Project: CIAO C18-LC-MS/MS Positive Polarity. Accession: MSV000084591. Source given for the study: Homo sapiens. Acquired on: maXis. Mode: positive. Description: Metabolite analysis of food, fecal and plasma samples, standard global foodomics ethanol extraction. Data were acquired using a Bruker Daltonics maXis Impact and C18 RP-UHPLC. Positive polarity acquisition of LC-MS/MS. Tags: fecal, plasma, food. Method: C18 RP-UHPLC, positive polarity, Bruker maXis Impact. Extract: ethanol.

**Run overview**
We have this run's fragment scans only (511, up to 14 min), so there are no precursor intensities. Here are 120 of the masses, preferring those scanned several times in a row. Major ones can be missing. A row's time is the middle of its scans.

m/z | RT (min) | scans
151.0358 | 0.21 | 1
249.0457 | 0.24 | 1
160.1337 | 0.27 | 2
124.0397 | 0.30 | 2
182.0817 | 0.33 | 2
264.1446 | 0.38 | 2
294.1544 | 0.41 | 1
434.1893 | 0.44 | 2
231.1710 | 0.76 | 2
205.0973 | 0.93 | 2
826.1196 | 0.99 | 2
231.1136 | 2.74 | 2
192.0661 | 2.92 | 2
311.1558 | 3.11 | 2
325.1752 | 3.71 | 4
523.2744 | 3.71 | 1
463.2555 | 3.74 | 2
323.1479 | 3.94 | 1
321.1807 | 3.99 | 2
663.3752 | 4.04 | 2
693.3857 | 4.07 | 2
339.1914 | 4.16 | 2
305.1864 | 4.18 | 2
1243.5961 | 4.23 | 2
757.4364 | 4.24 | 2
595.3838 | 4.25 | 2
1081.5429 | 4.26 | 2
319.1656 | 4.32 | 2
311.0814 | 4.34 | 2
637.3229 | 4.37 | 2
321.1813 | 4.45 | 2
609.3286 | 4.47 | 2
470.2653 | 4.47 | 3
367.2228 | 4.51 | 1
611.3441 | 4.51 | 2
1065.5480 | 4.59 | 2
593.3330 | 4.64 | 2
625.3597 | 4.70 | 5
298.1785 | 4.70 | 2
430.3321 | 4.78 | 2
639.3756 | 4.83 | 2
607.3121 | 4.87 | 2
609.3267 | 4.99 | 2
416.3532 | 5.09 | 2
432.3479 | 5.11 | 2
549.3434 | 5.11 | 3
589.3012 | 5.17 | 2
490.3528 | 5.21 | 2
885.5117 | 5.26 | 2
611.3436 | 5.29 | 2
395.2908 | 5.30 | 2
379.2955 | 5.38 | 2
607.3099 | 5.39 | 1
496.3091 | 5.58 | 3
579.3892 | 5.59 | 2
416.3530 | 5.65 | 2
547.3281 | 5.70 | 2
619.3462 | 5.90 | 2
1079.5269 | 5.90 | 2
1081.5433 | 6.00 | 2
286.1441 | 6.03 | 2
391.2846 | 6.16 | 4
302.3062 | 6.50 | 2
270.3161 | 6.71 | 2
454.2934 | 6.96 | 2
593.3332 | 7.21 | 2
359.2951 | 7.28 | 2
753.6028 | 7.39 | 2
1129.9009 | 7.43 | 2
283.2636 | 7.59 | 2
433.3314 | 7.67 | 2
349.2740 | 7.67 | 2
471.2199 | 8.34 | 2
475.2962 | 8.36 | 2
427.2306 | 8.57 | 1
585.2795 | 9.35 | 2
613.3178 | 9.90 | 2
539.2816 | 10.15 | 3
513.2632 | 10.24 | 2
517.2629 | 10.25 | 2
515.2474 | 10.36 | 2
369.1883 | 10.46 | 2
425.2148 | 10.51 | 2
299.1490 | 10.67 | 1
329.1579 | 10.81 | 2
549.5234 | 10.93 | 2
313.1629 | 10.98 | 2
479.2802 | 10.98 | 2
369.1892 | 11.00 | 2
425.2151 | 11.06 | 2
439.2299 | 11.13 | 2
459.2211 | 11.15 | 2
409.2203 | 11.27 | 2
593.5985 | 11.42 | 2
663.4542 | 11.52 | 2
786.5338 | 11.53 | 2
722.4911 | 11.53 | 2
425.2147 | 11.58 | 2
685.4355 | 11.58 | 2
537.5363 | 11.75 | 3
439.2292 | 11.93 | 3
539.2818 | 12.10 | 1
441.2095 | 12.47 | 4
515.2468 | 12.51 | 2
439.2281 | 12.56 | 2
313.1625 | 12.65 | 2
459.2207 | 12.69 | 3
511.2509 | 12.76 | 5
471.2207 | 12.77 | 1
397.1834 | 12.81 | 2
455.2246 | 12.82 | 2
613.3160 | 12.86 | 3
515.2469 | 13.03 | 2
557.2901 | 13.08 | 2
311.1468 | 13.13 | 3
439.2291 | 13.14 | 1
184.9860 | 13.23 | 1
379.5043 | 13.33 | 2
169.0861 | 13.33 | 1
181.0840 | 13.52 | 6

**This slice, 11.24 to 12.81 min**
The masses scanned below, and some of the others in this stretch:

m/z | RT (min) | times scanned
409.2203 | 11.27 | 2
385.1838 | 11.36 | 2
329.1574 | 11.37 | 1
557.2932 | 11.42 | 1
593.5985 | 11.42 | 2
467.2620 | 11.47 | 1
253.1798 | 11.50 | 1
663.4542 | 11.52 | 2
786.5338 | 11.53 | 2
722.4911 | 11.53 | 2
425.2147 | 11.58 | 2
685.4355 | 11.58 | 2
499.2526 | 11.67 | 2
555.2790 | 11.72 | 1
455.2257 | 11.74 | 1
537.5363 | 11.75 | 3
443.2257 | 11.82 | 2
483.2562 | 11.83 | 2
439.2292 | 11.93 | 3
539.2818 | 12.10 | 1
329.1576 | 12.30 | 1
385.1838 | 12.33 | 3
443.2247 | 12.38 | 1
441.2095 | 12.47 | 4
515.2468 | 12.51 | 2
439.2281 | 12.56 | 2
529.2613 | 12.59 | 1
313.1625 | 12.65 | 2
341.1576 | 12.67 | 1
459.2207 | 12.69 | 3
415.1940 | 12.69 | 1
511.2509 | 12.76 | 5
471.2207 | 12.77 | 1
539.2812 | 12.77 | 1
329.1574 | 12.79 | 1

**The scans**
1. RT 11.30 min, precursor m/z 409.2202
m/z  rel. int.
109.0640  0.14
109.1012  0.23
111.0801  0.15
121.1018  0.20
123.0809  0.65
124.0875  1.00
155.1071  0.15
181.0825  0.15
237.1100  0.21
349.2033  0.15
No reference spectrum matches. No confident formula. Small ions: 155.1071 C9H15O2+, 121.1018 C9H13+, 109.1012 C8H13+.

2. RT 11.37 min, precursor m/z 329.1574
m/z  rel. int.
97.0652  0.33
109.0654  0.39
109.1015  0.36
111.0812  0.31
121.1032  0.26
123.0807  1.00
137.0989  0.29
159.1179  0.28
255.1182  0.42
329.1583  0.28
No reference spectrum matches. No confident formula. Small ions: 159.1179 C12H15+, 111.0812 C7H11O+, 109.1015 C8H13+, 109.0654 C7H9O+, 97.0652 C6H9O+.

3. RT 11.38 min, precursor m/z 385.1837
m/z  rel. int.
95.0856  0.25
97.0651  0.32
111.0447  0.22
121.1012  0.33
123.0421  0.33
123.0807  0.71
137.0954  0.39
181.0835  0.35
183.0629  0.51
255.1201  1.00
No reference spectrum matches. No confident formula. Small ions: 121.1012 C9H13+, 111.0447 C6H7O2+, 97.0651 C6H9O+, 95.0856 C7H11+.

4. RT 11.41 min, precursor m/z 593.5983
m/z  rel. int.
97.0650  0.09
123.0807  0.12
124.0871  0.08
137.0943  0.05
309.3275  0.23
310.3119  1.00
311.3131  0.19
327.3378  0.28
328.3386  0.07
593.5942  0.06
[M+H]+ of C38H76N2O2; probably CCCCCCCCCCCCCCCCCC(=O)NCCNC(=O)CCCCCCCCCCCCCCCCC or a near isomer. (p = 0.71).
Peak formulas, by exact mass: m/z 97.0650 C6H9O+; m/z 309.3275 C20H41N2+; m/z 310.3119 C20H40NO+; m/z 327.3378 C20H43N2O+; m/z 593.5942 C38H77N2O2+ (precursor)

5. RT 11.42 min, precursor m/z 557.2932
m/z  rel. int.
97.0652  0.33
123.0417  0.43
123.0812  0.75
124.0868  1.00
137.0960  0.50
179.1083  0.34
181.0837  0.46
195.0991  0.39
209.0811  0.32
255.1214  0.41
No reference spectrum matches. No confident formula. Small ions: 124.0868 C6H10N3+, 97.0652 C6H9O+.

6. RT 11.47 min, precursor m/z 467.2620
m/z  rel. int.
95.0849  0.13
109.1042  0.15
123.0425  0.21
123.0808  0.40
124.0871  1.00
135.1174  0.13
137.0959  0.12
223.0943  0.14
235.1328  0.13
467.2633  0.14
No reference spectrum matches. Formula candidates: C21H35N6O6+, score 0.31. Small ions: 135.1174 C10H15+, 124.0871 C6H10N3+.

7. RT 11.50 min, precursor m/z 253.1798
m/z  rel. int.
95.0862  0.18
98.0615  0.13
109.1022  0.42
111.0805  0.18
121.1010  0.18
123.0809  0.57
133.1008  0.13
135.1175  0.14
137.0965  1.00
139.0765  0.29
Ion C15H25O3+, likely [M+H]+ of C15H24O3; structure open. (p = 0.89).
Peak formulas, by exact mass: m/z 95.0862 C7H11+ loss of C8H14O3; m/z 109.1022 C8H13+ loss of C7H12O3; m/z 111.0805 C7H11O+ loss of C8H14O2; m/z 121.1010 C9H13+ loss of C6H12O3; m/z 133.1008 C10H13+ loss of C5H12O3; m/z 135.1175 C10H15+ loss of C5H10O3; m/z 137.0965 C9H13O+ loss of C6H12O2; m/z 139.0765 C8H11O2+ loss of C7H14O

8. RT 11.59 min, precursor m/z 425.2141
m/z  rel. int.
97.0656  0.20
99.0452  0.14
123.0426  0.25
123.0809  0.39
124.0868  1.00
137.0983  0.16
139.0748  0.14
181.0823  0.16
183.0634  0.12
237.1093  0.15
Ion C20H34NaO8+, likely [M+Na]+ of C20H34O8; structure open. This scan alone may not settle the call. (p = 0.78).
Peak formulas, by exact mass: m/z 97.0656 C6H9O+; m/z 99.0452 C5H7O2+; m/z 139.0748 C8H11O2+; m/z 183.0634 C7H12NaO4+

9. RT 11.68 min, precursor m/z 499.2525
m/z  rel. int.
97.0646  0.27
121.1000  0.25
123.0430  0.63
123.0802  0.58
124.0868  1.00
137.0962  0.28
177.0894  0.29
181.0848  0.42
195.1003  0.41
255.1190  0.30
Best ion formula, uncertain: C23H40NaO10+. (p = 0.56).
Peak formulas, by exact mass: m/z 97.0646 C6H9O+; m/z 137.0962 C9H13O+; m/z 177.0894 C9H14NaO2+

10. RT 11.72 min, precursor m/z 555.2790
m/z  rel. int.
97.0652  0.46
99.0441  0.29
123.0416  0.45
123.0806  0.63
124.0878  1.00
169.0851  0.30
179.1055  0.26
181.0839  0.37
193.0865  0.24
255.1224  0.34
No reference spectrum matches. No confident formula. Small ions: 97.0652 C6H9O+.

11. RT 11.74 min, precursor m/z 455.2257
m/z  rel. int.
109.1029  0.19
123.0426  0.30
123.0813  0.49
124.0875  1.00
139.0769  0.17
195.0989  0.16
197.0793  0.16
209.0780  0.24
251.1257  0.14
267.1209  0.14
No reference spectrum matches. No confident formula.

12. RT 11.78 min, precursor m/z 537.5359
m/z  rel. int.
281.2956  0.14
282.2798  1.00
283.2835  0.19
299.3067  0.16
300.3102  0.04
Tentatively N-[2-(hexadecanoylamino)ethyl]hexadecanamide, CCCCCCCCCCCCCCCC(=O)NCCNC(=O)CCCCCCCCCCCCCCC or a related isomer (C34H68N2O2, [M+H]+). (p = 0.68).
Peak formulas, by exact mass: m/z 281.2956 C18H37N2+; m/z 282.2798 C18H36NO+; m/z 299.3067 C18H39N2O+

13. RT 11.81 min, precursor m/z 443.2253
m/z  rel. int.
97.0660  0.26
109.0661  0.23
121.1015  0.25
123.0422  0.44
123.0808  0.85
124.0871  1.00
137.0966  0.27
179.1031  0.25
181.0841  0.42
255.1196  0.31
Best ion formula, uncertain: C20H36NaO9+. Another ion of the same compound would help confirm this. (p = 0.52).
Peak formulas, by exact mass: m/z 121.1015 C9H13+; m/z 137.0966 C9H13O+

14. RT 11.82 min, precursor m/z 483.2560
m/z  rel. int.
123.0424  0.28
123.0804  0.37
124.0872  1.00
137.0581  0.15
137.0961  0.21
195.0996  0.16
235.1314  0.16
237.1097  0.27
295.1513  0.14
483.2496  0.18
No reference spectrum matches. No confident formula. Small ions: 124.0872 C6H10N3+.

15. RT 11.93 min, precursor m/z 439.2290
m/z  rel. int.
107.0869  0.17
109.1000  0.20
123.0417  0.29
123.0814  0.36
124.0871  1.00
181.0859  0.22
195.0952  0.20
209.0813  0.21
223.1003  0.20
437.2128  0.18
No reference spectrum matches. No confident formula. Small ions: 124.0871 C6H10N3+.

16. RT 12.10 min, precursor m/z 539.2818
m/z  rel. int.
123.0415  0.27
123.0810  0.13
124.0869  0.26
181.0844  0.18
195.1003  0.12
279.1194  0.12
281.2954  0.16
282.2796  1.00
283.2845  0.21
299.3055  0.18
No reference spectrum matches. No confident formula. Small ions: 124.0869 C6H10N3+.

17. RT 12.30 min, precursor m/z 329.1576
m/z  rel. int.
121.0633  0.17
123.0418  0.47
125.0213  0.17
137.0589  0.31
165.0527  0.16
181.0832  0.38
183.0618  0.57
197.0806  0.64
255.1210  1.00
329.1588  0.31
Ion C14H26NaO7+, likely [M+Na]+ of C14H26O7; structure open. (p = 0.79).
Peak formulas, by exact mass: m/z 121.0633 C6H10NaO+; m/z 125.0213 C4H6NaO3+; m/z 165.0527 C7H10NaO3+ loss of C7H16O4; m/z 329.1588 C14H26NaO7+ (precursor)

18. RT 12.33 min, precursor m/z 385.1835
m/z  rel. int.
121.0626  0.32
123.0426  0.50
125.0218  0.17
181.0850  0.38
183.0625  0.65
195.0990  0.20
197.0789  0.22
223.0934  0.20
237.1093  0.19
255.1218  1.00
Best ion formula, uncertain: C17H30NaO8+. (p = 0.60).
Peak formulas, by exact mass: m/z 121.0626 C6H10NaO+; m/z 125.0218 C4H6NaO3+; m/z 183.0625 C7H12NaO4+; m/z 223.0934 C10H16NaO4+ loss of C7H14O4

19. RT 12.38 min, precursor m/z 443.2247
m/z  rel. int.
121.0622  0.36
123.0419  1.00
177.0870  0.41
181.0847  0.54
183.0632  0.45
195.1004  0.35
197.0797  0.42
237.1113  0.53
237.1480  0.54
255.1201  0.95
Best ion formula, uncertain: C20H36NaO9+. This scan alone may not settle the call. (p = 0.61).
Peak formulas, by exact mass: m/z 121.0622 C6H10NaO+; m/z 183.0632 C7H12NaO4+

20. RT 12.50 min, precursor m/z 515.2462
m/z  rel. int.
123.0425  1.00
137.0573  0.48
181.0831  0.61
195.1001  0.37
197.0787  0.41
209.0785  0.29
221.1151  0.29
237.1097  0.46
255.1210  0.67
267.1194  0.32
Best ion formula, uncertain: C21H35N6O9+. This spectrum alone may not be enough to confirm it. (p = 0.76).
Peak formulas, by exact mass: m/z 221.1151 C9H13N6O+

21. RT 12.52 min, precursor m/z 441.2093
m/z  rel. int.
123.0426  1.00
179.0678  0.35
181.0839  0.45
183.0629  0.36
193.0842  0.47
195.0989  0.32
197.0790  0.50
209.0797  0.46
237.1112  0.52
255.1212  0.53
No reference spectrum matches. Formula candidates: C20H34NaO9+, score 0.14.

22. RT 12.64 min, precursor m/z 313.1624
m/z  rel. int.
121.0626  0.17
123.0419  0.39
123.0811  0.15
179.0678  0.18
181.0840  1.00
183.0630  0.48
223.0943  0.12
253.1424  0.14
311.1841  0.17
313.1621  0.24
Ion C14H26NaO6+, likely [M+Na]+ of C14H26O6; structure open. (p = 0.77).
Peak formulas, by exact mass: m/z 121.0626 C6H10NaO+ loss of C8H16O5; m/z 179.0678 C8H12NaO3+ loss of C6H14O3; m/z 183.0630 C7H12NaO4+ loss of C7H14O2; m/z 223.0943 C10H16NaO4+ loss of C4H10O2; m/z 253.1424 C12H22NaO4+ loss of C2H4O2; m/z 313.1621 C14H26NaO6+ (precursor)

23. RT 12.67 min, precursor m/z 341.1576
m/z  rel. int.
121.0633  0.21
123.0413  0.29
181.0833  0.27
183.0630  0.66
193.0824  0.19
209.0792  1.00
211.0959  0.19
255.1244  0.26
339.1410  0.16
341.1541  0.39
Best ion formula, uncertain: C15H26NaO7+. Another ion of the same compound would help confirm this. (p = 0.76).
Peak formulas, by exact mass: m/z 121.0633 C6H10NaO+; m/z 183.0630 C7H12NaO4+ loss of C8H14O3; m/z 211.0959 C11H15O4+; m/z 341.1541 C15H26NaO7+ (precursor)

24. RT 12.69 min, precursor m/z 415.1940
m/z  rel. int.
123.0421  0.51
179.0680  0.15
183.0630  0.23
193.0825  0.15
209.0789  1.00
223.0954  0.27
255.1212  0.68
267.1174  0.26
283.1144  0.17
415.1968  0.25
Best ion formula, uncertain: C18H32NaO9+. Another ion of the same compound would help confirm this. (p = 0.89).
Peak formulas, by exact mass: m/z 179.0680 C8H12NaO3+; m/z 183.0630 C7H12NaO4+; m/z 223.0954 C10H16NaO4+ loss of C8H16O5; m/z 283.1144 C12H20NaO6+ loss of C6H12O3; m/z 415.1968 C18H32NaO9+ (precursor)

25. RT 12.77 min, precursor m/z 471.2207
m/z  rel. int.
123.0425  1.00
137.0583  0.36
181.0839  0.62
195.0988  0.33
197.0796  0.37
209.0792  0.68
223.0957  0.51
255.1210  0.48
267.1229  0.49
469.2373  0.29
Best ion formula, uncertain: C21H36NaO10+. Another ion of the same compound would help confirm this. (p = 0.73).
Peak formulas, by exact mass: m/z 223.0957 C10H16NaO4+; m/z 267.1229 C14H19O5+

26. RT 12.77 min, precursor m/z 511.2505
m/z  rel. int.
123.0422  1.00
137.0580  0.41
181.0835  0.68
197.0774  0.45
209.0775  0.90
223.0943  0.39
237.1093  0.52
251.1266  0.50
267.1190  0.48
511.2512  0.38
Best ion formula, uncertain: C22H35N6O8+. This spectrum alone may not be enough to confirm it. (p = 0.73).
Peak formulas, by exact mass: m/z 223.0943 C8H11N6O2+; m/z 251.1266 C10H15N6O2+; m/z 267.1190 C9H19N2O7+; m/z 511.2512 C22H35N6O8+ (precursor)
Candidates for C22H34N6O8 [M+H]+, with the chance of each: CC(NC(=O)C1CCCN1C(=O)CNC(=O)C1CC(O)CN1C(=O)C1CCCN1C(=O)CN)C(=O)O: 0.45; none of these: 0.55

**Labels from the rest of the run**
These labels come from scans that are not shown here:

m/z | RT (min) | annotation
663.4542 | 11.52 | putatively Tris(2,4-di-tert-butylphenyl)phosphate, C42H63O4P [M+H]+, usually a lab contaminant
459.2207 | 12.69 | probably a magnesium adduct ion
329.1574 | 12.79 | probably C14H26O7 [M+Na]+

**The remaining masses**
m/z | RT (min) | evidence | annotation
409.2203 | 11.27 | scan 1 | unlabelled
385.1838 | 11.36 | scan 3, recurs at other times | unlabelled (perhaps background, or a peak's tail)
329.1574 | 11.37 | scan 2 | unlabelled
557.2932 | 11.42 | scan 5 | unlabelled
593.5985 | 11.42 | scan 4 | likely CCCCCCCCCCCCCCCCCC(=O)NCCNC(=O)CCCCCCCCCCCCCCCCC or an isomer, C38H76N2O2 [M+H]+, usually a lab contaminant
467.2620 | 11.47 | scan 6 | unlabelled
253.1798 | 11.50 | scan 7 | probably C15H24O3 [M+H]+
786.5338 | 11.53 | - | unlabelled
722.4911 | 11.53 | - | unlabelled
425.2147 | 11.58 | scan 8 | probably C20H34O8 [M+Na]+
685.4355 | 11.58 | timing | probably [M+Na]+ of the molecule that gives 663.4542 (putatively Tris(2,4-di-tert-butylphenyl)phosphate), usually a lab contaminant
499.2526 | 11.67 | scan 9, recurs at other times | tentatively C23H40NaO10+ (perhaps background, or a peak's tail)
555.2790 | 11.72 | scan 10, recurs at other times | unlabelled (perhaps background, or a peak's tail)
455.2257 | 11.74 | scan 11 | unlabelled
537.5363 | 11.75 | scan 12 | tentatively N-[2-(hexadecanoylamino)ethyl]hexadecanamide or an isomer, C34H68N2O2 [M+H]+, usually a lab contaminant
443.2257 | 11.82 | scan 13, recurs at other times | tentatively C20H36NaO9+ (perhaps background, or a peak's tail)
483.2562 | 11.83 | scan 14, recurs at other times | unlabelled (perhaps background, or a peak's tail)
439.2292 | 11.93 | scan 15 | unlabelled
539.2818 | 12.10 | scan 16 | unlabelled
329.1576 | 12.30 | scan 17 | probably C14H26O7 [M+Na]+
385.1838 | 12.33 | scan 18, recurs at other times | tentatively C17H30NaO8+ (perhaps background, or a peak's tail)
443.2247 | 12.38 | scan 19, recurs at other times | tentatively C20H36NaO9+ (perhaps background, or a peak's tail)
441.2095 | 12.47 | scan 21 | unlabelled
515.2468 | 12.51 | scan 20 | tentatively C21H35N6O9+
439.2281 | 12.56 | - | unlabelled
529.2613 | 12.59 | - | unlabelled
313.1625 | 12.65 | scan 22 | probably C14H26O6 [M+Na]+
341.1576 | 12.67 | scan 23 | tentatively C15H26NaO7+
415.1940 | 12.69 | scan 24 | tentatively C18H32NaO9+
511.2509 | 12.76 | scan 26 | tentatively C22H35N6O8+
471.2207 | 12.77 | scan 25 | tentatively C21H36NaO10+
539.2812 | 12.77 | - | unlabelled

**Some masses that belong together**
- At 11.52 min, 2 masses probably come from one molecule, putatively Tris(2,4-di-tert-butylphenyl)phosphate (C42H63O4P), usually a lab contaminant: 663.4542 [M+H]+ and 685.4355 [M+Na]+.